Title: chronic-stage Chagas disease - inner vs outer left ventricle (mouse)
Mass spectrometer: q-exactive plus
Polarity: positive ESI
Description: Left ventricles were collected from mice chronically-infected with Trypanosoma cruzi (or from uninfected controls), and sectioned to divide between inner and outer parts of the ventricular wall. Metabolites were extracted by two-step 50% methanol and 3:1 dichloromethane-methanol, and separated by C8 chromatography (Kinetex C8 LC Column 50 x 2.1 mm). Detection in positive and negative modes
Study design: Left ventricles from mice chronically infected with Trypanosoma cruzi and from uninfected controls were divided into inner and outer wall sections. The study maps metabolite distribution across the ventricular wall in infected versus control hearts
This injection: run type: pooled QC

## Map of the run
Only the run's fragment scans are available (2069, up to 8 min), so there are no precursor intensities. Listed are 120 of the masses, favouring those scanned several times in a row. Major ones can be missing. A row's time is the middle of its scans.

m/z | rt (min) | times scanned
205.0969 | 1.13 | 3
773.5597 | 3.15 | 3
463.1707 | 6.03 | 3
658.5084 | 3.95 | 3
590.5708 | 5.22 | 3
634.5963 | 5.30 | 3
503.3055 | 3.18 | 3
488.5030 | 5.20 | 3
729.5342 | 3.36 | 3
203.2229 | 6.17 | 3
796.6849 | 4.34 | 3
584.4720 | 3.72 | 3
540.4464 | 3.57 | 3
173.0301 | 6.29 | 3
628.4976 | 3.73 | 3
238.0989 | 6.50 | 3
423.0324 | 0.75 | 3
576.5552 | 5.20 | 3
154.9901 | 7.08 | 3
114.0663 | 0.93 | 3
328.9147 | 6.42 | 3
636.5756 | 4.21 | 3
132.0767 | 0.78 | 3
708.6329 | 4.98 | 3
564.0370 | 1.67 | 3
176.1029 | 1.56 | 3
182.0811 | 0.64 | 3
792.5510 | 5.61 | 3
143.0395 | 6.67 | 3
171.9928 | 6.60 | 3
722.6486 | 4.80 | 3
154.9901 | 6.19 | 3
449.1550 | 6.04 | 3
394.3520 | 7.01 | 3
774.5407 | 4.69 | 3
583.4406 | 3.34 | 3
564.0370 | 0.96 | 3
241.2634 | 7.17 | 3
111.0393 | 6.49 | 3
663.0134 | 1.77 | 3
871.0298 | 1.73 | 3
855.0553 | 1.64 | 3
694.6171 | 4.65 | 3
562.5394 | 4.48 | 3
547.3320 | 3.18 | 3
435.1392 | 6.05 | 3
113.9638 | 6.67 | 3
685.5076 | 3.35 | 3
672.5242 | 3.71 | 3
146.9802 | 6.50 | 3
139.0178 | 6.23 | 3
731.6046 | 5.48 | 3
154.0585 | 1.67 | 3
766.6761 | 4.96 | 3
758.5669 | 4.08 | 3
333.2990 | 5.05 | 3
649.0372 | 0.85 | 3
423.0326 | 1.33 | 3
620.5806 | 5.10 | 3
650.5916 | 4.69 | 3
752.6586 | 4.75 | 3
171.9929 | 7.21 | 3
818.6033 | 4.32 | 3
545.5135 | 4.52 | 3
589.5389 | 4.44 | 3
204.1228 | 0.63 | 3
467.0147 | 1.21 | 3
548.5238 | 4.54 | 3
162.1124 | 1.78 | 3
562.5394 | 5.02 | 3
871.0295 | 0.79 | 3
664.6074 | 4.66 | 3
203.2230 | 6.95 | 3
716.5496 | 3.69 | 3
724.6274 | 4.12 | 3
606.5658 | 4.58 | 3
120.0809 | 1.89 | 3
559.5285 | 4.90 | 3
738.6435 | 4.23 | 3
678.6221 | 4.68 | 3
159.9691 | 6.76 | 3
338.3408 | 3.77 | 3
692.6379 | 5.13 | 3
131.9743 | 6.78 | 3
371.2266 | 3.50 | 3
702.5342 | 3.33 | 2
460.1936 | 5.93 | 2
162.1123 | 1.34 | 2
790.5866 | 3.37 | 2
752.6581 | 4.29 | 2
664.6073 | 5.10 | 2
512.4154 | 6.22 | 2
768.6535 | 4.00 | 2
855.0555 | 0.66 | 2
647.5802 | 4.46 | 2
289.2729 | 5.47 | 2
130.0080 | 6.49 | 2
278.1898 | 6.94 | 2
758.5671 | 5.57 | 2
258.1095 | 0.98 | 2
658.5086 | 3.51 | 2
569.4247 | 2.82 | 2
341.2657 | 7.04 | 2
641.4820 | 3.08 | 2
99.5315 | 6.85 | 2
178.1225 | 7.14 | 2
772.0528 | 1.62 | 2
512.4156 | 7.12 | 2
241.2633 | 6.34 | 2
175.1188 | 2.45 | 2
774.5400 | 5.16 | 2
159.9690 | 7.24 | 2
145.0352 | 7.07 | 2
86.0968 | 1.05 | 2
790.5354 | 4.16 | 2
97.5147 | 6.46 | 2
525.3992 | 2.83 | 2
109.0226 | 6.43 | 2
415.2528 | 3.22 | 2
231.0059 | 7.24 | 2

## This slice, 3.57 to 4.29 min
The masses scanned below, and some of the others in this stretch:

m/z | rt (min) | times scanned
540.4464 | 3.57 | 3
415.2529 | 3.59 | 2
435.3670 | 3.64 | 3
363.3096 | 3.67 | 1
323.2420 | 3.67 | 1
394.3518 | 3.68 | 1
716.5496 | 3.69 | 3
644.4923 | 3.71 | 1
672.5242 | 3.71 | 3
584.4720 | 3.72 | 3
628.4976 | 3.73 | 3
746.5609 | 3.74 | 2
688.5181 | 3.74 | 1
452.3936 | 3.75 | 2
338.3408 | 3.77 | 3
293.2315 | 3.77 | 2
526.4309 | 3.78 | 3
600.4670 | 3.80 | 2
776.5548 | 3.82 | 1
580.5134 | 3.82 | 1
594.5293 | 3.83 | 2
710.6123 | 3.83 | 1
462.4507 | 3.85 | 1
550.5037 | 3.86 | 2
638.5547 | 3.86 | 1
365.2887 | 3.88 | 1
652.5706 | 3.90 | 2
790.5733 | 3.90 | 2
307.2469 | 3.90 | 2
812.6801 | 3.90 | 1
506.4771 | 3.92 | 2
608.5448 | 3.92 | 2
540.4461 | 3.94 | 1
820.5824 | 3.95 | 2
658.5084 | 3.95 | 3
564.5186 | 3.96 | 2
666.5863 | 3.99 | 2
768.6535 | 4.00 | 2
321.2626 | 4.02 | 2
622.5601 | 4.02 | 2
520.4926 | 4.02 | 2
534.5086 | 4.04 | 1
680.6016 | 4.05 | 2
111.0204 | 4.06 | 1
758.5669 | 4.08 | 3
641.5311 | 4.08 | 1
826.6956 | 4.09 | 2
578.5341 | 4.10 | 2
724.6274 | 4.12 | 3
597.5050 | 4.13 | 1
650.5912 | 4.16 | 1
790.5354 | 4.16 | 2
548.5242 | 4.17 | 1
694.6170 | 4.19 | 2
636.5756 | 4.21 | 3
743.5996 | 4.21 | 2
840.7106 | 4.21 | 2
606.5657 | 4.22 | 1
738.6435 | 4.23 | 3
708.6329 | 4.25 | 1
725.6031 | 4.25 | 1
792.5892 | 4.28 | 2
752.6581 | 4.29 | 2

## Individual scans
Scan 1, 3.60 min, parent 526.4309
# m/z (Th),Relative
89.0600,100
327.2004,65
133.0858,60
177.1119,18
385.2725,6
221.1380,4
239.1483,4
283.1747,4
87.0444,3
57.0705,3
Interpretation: Likely formula C27H56O8 ([M+NH4]+, ion C27H60NO8+).
Assigned peaks: 327.2004 = C14H31O8+ | 239.1483 = C10H23O6+
Structure candidates for C27H56O8 [M+NH4]+, most likely first: CCCCCCCCCCCCCOCCOCCOCCOCCOCCOCCOCCO (19%) | CCCCCCCCCCCC(C)OCCOCCOCCOCCOCCOCCOCCO (in silico) (10%) | something else (71%)

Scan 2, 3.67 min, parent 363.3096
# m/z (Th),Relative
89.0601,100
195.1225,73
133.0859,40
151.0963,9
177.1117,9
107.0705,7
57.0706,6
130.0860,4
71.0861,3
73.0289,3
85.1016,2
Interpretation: Likely formula C20H42O5 ([M+H]+, ion C20H43O5+). Class: Organooxygen compounds.
Assigned peaks: 195.1225 = C8H19O5+ | 151.0963 = C6H15O4+ | 107.0705 = C4H11O3+ | 57.0706 = C4H9+

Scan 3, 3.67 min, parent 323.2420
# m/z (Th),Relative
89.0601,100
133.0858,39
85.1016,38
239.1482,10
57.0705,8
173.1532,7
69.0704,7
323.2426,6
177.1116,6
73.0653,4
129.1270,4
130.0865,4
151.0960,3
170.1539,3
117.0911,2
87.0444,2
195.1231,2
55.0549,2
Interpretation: Likely formula C16H34O6 ([M+H]+, ion C16H35O6+).
Assigned peaks: 323.2426 = precursor | 239.1482 = C10H23O6+ | 173.1532 = C10H21O2+ | 89.0601 = C4H9O2+ | 85.1016 = C6H13+ | 69.0704 = C5H9+ | 57.0705 = C4H9+

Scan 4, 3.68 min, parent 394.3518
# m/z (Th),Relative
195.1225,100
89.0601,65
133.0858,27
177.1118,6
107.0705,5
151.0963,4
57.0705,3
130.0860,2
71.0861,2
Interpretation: Likely formula C21H44O5 ([M+NH4]+, ion C21H48NO5+).
Assigned peaks: 195.1225 = C8H19O5+ | 151.0963 = C6H15O4+ | 107.0705 = C4H11O3+
Structure candidates for C21H44O5 [M+NH4]+, most likely first: 2-[2-[2-(2-tridecoxyethoxy)ethoxy]ethoxy]ethanol, CCCCCCCCCCCCCOCCOCCOCCOCCO (9%) | 2-[2-[2-(2-tridecan-7-yloxyethoxy)ethoxy]ethoxy]ethanol, CCCCCCC(CCCCCC)OCCOCCOCCOCCO (6%) | CCCCCCCCCCCC(C)OCCOCCOCCOCCO (in silico) (4%) | something else (81%)

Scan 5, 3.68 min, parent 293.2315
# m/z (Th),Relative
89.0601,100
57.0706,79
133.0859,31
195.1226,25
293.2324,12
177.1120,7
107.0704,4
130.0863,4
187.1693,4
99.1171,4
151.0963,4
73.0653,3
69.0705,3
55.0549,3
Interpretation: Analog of Tetraethyleneglycol monobutyl ether (CCCCOCCOCCOCCOCCO); mass difference +42.0470, +C3H6. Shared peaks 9, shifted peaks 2. Ion C15H33O5+, neutral C15H32O5. The link is tentative.
Assigned peaks: 293.2324 = precursor | 195.1226 = C8H19O5+ | 187.1693 = C11H23O2+ | 151.0963 = C6H15O4+ | 107.0704 = C4H11O3+ | 99.1171 = C7H15+ | 89.0601 = C4H9O2+ | 73.0653 = C4H9O+ | 57.0706 = C4H9+ | 55.0549 = C4H7+

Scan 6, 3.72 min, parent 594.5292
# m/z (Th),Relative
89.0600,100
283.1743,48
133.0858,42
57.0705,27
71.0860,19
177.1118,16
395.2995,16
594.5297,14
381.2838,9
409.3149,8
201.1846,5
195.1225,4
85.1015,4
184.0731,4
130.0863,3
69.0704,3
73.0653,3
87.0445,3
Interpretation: Likely formula C33H68O7 ([M+NH4]+, ion C33H72NO7+).
Assigned peaks: 594.5297 = precursor | 409.3149 = C21H45O7+ | 395.2995 = C20H43O7+ | 381.2838 = C19H41O7+ | 283.1743 = C12H27O7+ | 201.1846 = C12H25O2+ | 195.1225 = C8H19O5+ | 71.0860 = C5H11+ | 57.0705 = C4H9+
Structure candidates for C33H68O7 [M+NH4]+, most likely first: CCCCCCCCCCCCCOCCOCCOCCOCCOCCOCCOCCCCCCCC (28%) | CCCCCCCCCCCCCCCCCCCCCOCCOCCOCCOCCOCCOCCO (in silico) (4%) | something else (68%)

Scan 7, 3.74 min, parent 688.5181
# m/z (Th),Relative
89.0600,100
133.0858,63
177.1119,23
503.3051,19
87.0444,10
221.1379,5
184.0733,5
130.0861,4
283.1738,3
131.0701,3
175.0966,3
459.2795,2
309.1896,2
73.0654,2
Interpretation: Likely formula C34H70O12 ([M+NH4]+, ion C34H74NO12+).
Assigned peaks: 503.3051 = C22H47O12+ | 221.1379 = C10H21O5+ | 89.0600 = C4H9O2+ | 87.0444 = C4H7O2+
Structure candidates for C34H70O12 [M+NH4]+, most likely first: CCCCCCCCCCCCOCCOCCOCCOCCOCCOCCOCCOCCOCCOCCOCCO (36%) | CCCCCCCCCCC(C)OCCOCCOCCOCCOCCOCCOCCOCCOCCOCCOCCO (in silico) (4%) | something else (60%)

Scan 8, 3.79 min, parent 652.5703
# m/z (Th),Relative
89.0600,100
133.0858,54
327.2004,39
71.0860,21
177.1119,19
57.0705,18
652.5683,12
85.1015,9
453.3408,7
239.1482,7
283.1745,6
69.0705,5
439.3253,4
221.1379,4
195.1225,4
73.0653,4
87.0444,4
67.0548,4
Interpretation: Likely formula C36H74O8 ([M+NH4]+, ion C36H78NO8+).
Assigned peaks: 652.5683 = precursor | 453.3408 = C23H49O8+ | 439.3253 = C22H47O8+ | 327.2004 = C14H31O8+ | 283.1745 = C12H27O7+ | 239.1482 = C10H23O6+ | 85.1015 = C6H13+ | 71.0860 = C5H11+ | 69.0705 = C5H9+ | 57.0705 = C4H9+
Structure candidates for C36H74O8 [M+NH4]+, most likely first: CCCCCCCCCCCCCCCCCCCCCCOCCOCCOCCOCCOCCOCCOCCO (in silico) (12%) | CCCCCCCCCCCCOCCOCCOCCOCCOCCOCCOCCOCCCCCCCCCC (5%) | something else (83%)

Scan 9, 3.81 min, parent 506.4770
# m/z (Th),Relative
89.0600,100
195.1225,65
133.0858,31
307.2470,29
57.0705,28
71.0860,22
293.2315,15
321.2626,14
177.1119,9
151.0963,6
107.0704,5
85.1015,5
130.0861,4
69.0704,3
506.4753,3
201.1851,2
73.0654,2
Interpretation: Likely formula C29H60O5 ([M+NH4]+, ion C29H64NO5+). Class: Organooxygen compounds.
Assigned peaks: 506.4753 = precursor | 321.2626 = C17H37O5+ | 307.2470 = C16H35O5+ | 293.2315 = C15H33O5+ | 195.1225 = C8H19O5+ | 151.0963 = C6H15O4+ | 107.0704 = C4H11O3+ | 85.1015 = C6H13+ | 71.0860 = C5H11+ | 57.0705 = C4H9+
Structure candidates for C29H60O5 [M+NH4]+, most likely first: 1-[2-[2-[2-(2-octoxyethoxy)ethoxy]ethoxy]ethoxy]tridecane, CCCCCCCCCCCCCOCCOCCOCCOCCOCCCCCCCC (24%) | CCCCCCCCCCCCCCCCCCCCCOCCOCCOCCOCCO (in silico) (9%) | something else (67%)

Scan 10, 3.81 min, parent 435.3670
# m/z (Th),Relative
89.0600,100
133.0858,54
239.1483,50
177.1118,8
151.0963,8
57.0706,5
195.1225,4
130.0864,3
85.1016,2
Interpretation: [M+H]+ of C24H50O6; a weak lead is CCCCCCCCCCCCCCOCCOCCOCCOCCOCCO or something close to it.
Assigned peaks: 239.1483 = C10H23O6+ | 195.1225 = C8H19O5+ | 151.0963 = C6H15O4+ | 57.0706 = C4H9+
Structure candidates for C24H50O6 [M+H]+, most likely first: CCCCCCCCCCCCCCOCCOCCOCCOCCOCCO (41%) | CCCCCCCCCCCCC(C)OCCOCCOCCOCCOCCO (in silico) (3%) | something else (56%)

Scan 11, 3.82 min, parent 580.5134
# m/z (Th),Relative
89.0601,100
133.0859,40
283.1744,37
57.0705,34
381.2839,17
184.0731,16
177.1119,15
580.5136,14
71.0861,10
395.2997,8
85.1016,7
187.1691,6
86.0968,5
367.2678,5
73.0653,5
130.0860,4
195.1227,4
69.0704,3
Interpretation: Likely formula C32H66O7 ([M+NH4]+, ion C32H70NO7+).
Assigned peaks: 580.5136 = precursor | 395.2997 = C20H43O7+ | 381.2839 = C19H41O7+ | 367.2678 = C18H39O7+ | 283.1744 = C12H27O7+ | 187.1691 = C11H23O2+ | 85.1016 = C6H13+ | 73.0653 = C4H9O+ | 71.0861 = C5H11+ | 57.0705 = C4H9+
Structure candidates for C32H66O7 [M+NH4]+, most likely first: CCCCCCCCCCOCCOCCOCCOCCOCCOCCOCCCCCCCCCC (10%) | CCCCCCCCCCCCCCCCCCCCOCCOCCOCCOCCOCCOCCO (in silico) (10%) | something else (80%)

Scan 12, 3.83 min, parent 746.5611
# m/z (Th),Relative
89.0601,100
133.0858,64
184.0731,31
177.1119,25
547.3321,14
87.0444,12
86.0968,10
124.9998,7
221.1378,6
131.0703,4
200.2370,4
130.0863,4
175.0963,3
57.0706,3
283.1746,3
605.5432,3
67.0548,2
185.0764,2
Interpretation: By mass alone: 89.0601 C4H9O2+, 87.0444 C4H7O2+, 86.0968 C5H12N+. Often a marker: 89.0601 (polyethylene glycol unit); isomers are possible.

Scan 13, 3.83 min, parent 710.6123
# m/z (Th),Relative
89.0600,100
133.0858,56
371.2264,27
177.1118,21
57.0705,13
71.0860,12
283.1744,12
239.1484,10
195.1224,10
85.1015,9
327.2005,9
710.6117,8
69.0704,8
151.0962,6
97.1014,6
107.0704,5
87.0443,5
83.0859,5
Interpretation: Likely formula C39H80O9 ([M+NH4]+, ion C39H84NO9+).
Assigned peaks: 710.6117 = precursor | 371.2264 = C16H35O9+ | 327.2005 = C14H31O8+ | 283.1744 = C12H27O7+ | 239.1484 = C10H23O6+ | 195.1224 = C8H19O5+ | 151.0962 = C6H15O4+ | 107.0704 = C4H11O3+ | 97.1014 = C7H13+ | 87.0443 = C4H7O2+ | 85.1015 = C6H13+ | 83.0859 = C6H11+ | 71.0860 = C5H11+ | 69.0704 = C5H9+ | 57.0705 = C4H9+
Structure candidates for C39H80O9 [M+NH4]+, most likely first: CCCCCCCCCCCCCOCCOCCOCCOCCOCCOCCOCCOCCOCCCCCCCCCC (10%) | something else (90%)

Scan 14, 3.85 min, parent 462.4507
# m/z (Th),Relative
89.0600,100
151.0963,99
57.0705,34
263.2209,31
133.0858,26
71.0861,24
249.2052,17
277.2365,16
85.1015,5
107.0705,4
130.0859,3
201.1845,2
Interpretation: Likely formula C27H56O4 ([M+NH4]+, ion C27H60NO4+).
Assigned peaks: 277.2365 = C15H33O4+ | 263.2209 = C14H31O4+ | 249.2052 = C13H29O4+ | 151.0963 = C6H15O4+ | 107.0705 = C4H11O3+ | 85.1015 = C6H13+ | 71.0861 = C5H11+ | 57.0705 = C4H9+

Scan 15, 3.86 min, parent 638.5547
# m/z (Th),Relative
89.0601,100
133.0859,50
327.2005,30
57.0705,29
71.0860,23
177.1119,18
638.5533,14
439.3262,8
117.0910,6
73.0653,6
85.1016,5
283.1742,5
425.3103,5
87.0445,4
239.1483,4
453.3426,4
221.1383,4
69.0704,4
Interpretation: Likely formula C35H72O8 ([M+NH4]+, ion C35H76NO8+).
Assigned peaks: 638.5533 = precursor | 453.3426 = C23H49O8+ | 439.3262 = C22H47O8+ | 425.3103 = C21H45O8+ | 327.2005 = C14H31O8+ | 283.1742 = C12H27O7+ | 239.1483 = C10H23O6+ | 117.0910 = C6H13O2+ | 87.0445 = C4H7O2+ | 85.1016 = C6H13+ | 73.0653 = C4H9O+ | 71.0860 = C5H11+ | 57.0705 = C4H9+
Structure candidates for C35H72O8 [M+NH4]+, most likely first: CCCCCCCCCCCCCOCCOCCOCCOCCOCCOCCOCCOCCCCCCCC (21%) | CCCCCCCCCCCCCCCCCCCCCOCCOCCOCCOCCOCCOCCOCCO (in silico) (4%) | something else (75%)

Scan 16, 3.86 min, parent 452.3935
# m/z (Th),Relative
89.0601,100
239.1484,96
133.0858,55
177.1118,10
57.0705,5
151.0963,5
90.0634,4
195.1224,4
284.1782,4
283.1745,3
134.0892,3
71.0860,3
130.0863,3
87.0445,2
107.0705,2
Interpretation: [M+NH4]+ of C24H50O6; a weak lead is CCCCCCCCCCCCCCOCCOCCOCCOCCOCCO or something close to it.
Assigned peaks: 239.1484 = C10H23O6+ | 151.0963 = C6H15O4+ | 57.0705 = C4H9+

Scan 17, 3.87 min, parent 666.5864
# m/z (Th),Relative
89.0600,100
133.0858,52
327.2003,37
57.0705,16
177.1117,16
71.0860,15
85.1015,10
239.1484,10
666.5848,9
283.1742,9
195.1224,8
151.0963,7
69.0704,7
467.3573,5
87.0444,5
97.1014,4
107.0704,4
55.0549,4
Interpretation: Likely formula C37H76O8 ([M+NH4]+, ion C37H80NO8+).
Assigned peaks: 666.5848 = precursor | 467.3573 = C24H51O8+ | 327.2003 = C14H31O8+ | 283.1742 = C12H27O7+ | 239.1484 = C10H23O6+ | 195.1224 = C8H19O5+ | 151.0963 = C6H15O4+ | 107.0704 = C4H11O3+ | 97.1014 = C7H13+ | 87.0444 = C4H7O2+ | 85.1015 = C6H13+ | 71.0860 = C5H11+ | 69.0704 = C5H9+ | 57.0705 = C4H9+
Structure candidates for C37H76O8 [M+NH4]+, most likely first: CCCCCCCCCCCCCOCCOCCOCCOCCOCCOCCOCCOCCCCCCCCCC (10%) | CCCCCCCCCCCCCCCCCCCCCCCOCCOCCOCCOCCOCCOCCOCCO (in silico) (9%) | something else (81%)

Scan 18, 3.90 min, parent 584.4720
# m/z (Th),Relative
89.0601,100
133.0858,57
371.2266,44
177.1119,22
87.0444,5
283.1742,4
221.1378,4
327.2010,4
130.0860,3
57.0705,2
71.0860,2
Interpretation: [M+NH4]+ of C30H62O9; a weak lead is CCCCCCCCCCCCCCOCCOCCOCCOCCOCCOCCOCCOCCO or something close to it.
Assigned peaks: 371.2266 = C16H35O9+ | 283.1742 = C12H27O7+ | 221.1378 = C10H21O5+ | 89.0601 = C4H9O2+ | 87.0444 = C4H7O2+

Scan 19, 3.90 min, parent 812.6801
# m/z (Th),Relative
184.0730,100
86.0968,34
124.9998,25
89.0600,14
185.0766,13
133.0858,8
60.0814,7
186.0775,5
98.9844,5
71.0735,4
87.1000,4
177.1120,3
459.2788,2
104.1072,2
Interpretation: By mass alone: 89.0600 C4H9O2+, 86.0968 C5H12N+, 60.0814 C3H10N+.

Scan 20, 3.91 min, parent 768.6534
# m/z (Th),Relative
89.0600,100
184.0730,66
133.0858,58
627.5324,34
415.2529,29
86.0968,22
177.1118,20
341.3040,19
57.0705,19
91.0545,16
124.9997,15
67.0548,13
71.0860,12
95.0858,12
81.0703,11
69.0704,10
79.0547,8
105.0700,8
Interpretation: By mass alone: 105.0700 C8H9+, 95.0858 C7H11+, 91.0545 C7H7+, 89.0600 C4H9O2+, 86.0968 C5H12N+, 81.0703 C6H9+, 79.0547 C6H7+, 71.0860 C5H11+, 69.0704 C5H9+, 67.0548 C5H7+, 57.0705 C4H9+. Often a marker: 91.0545 (benzyl or tropylium), 89.0600 (polyethylene glycol unit); isomers are possible.

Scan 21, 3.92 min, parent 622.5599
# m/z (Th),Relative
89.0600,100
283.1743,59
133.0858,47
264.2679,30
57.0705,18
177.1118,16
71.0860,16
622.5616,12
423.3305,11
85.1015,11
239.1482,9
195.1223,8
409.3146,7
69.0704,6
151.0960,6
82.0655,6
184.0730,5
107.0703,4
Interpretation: Tentative composition C35H76NO7+.
Assigned peaks: 622.5616 = precursor | 423.3305 = C22H47O7+ | 409.3146 = C21H45O7+ | 283.1743 = C12H27O7+ | 264.2679 = C18H34N+ | 239.1482 = C10H23O6+ | 195.1223 = C8H19O5+ | 151.0960 = C6H15O4+ | 107.0703 = C4H11O3+ | 85.1015 = C6H13+ | 71.0860 = C5H11+ | 69.0704 = C5H9+ | 57.0705 = C4H9+

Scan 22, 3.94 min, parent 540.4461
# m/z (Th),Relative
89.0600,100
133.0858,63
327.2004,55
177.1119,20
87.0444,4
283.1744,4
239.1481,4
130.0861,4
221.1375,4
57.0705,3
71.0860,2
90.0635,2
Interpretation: [M+NH4]+ of C28H58O8; a weak lead is CCCCCCCCCCCCCCOCCOCCOCCOCCOCCOCCOCCO or something close to it.
Assigned peaks: 327.2004 = C14H31O8+ | 283.1744 = C12H27O7+ | 87.0444 = C4H7O2+

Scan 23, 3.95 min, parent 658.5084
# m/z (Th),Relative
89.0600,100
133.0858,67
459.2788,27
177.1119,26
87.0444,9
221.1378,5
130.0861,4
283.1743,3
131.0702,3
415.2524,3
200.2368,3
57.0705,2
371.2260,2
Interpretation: Likely formula C33H68O11 ([M+NH4]+, ion C33H72NO11+). Class: Organooxygen compounds.
Assigned peaks: 459.2788 = C20H43O11+ | 221.1378 = C10H21O5+ | 89.0600 = C4H9O2+ | 87.0444 = C4H7O2+
Structure candidates for C33H68O11 [M+NH4]+, most likely first: C13-Alcohol-10-ethoxylate, CCCCCCCCCCCCCOCCOCCOCCOCCOCCOCCOCCOCCOCCOCCO (23%) | CCCCCCCCCCCC(C)OCCOCCOCCOCCOCCOCCOCCOCCOCCOCCO (20%) | CC(C)CCCCCCCCCCOCCOCCOCCOCCOCCOCCOCCOCCOCCOCCO (5%) | something else (52%)

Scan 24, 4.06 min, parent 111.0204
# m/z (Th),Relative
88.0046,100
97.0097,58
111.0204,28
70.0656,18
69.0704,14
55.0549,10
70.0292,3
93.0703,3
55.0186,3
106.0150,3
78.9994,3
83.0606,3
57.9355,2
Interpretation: Unassigned.

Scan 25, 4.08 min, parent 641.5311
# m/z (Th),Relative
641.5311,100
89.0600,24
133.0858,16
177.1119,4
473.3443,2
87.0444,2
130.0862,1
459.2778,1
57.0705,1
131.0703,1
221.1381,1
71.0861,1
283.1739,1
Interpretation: By mass alone: 89.0600 C4H9O2+, 87.0444 C4H7O2+. Often a marker: 89.0600 (polyethylene glycol unit); isomers are possible.

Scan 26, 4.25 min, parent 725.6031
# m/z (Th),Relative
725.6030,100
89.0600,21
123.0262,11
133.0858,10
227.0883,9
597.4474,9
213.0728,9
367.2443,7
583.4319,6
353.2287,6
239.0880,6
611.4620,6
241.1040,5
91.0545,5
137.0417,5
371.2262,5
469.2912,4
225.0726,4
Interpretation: By mass alone: 91.0545 C7H7+, 89.0600 C4H9O2+. Often a marker: 91.0545 (benzyl or tropylium), 89.0600 (polyethylene glycol unit); isomers are possible.

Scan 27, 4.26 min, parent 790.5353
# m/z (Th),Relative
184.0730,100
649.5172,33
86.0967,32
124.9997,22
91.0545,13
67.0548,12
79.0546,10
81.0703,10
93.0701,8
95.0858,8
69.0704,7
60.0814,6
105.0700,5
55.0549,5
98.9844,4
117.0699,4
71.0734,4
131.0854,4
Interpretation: Tentative composition C45H77NO8P+.
Assigned peaks: 184.0730 = C5H15NO4P+ | 124.9997 = C2H6O4P+ | 117.0699 = C9H9+ | 105.0700 = C8H9+ | 98.9844 = H4O4P+ | 95.0858 = C7H11+ | 93.0701 = C7H9+ | 91.0545 = C7H7+ | 86.0967 = C5H12N+ | 81.0703 = C6H9+ | 79.0546 = C6H7+ | 69.0704 = C5H9+ | 67.0548 = C5H7+ | 60.0814 = C3H10N+ | 55.0549 = C4H7+

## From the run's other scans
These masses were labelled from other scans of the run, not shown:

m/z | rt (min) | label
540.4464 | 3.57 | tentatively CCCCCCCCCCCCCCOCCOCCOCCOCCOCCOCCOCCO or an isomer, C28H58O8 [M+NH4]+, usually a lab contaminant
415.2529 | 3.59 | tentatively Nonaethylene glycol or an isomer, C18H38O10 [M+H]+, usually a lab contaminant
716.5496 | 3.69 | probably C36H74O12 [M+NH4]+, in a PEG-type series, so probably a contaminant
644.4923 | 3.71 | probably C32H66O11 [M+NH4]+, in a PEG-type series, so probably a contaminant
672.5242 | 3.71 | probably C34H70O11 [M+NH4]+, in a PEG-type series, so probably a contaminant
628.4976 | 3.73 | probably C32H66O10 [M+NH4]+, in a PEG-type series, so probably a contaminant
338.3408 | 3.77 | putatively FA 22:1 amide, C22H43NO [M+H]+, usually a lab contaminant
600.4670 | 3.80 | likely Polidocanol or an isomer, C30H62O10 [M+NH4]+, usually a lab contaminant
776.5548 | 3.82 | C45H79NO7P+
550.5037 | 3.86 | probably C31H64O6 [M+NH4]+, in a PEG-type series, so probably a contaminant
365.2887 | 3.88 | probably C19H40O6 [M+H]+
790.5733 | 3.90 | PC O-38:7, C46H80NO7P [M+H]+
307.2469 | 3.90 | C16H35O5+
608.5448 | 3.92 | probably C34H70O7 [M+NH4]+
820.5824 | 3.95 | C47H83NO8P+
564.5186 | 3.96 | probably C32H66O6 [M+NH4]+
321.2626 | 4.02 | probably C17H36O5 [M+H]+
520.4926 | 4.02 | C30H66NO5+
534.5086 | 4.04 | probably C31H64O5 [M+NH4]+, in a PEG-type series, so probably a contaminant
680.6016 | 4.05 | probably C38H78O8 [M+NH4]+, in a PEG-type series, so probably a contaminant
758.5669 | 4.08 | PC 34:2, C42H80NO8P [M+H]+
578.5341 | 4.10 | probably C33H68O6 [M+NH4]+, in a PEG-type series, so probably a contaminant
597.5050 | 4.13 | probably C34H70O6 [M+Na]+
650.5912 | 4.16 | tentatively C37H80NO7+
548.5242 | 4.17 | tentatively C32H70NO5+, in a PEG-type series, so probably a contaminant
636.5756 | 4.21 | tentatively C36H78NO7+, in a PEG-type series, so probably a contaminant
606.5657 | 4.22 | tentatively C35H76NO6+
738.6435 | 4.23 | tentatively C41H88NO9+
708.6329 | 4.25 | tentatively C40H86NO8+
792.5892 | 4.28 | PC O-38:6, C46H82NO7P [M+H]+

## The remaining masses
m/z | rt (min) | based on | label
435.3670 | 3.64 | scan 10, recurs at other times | tentatively CCCCCCCCCCCCCCOCCOCCOCCOCCOCCO or an isomer, C24H50O6 [M+H]+, usually a lab contaminant (perhaps background, or a peak's tail)
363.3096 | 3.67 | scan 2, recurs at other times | probably C20H42O5 [M+H]+ (perhaps background, or a peak's tail)
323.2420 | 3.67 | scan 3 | probably C16H34O6 [M+H]+
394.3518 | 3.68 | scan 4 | probably C21H44O5 [M+NH4]+
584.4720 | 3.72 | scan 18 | tentatively CCCCCCCCCCCCCCOCCOCCOCCOCCOCCOCCOCCOCCO or an isomer, C30H62O9 [M+NH4]+, usually a lab contaminant
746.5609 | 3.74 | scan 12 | not assigned
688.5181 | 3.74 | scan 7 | probably C34H70O12 [M+NH4]+, in a PEG-type series, so probably a contaminant
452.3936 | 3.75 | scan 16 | tentatively CCCCCCCCCCCCCCOCCOCCOCCOCCOCCO or an isomer, C24H50O6 [M+NH4]+, usually a lab contaminant
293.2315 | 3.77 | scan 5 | C15H33O5+
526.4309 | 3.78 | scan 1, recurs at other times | probably C27H56O8 [M+NH4]+ (perhaps background, or a peak's tail)
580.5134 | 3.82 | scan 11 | probably C32H66O7 [M+NH4]+
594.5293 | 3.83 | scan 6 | probably C33H68O7 [M+NH4]+, in a PEG-type series, so probably a contaminant
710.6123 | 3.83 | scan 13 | probably C39H80O9 [M+NH4]+, in a PEG-type series, so probably a contaminant
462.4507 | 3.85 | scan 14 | probably C27H56O4 [M+NH4]+, in a PEG-type series, so probably a contaminant
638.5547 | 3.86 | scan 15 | probably C35H72O8 [M+NH4]+, in a PEG-type series, so probably a contaminant
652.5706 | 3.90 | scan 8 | probably C36H74O8 [M+NH4]+
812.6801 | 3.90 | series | probably an ethoxylated polymer, in a series with steps of C2H4O
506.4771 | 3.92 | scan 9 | probably C29H60O5 [M+NH4]+, in a PEG-type series, so probably a contaminant
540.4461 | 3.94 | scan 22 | tentatively CCCCCCCCCCCCCCOCCOCCOCCOCCOCCOCCOCCO or an isomer, C28H58O8 [M+NH4]+, usually a lab contaminant
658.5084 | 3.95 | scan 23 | probably C33H68O11 [M+NH4]+
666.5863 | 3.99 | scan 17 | probably C37H76O8 [M+NH4]+, in a PEG-type series, so probably a contaminant
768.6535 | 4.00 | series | probably an ethoxylated polymer, in a series with steps of C2H4O
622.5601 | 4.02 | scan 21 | tentatively C35H76NO7+, in a PEG-type series, so probably a contaminant
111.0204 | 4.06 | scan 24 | not assigned
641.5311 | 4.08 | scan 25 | not assigned
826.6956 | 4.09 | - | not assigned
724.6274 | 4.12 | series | probably an ethoxylated polymer, in a series with steps of C2H4O
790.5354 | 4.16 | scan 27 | tentatively C45H77NO8P+
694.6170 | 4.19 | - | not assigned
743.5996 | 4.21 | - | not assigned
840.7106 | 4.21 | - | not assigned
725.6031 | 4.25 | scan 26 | not assigned
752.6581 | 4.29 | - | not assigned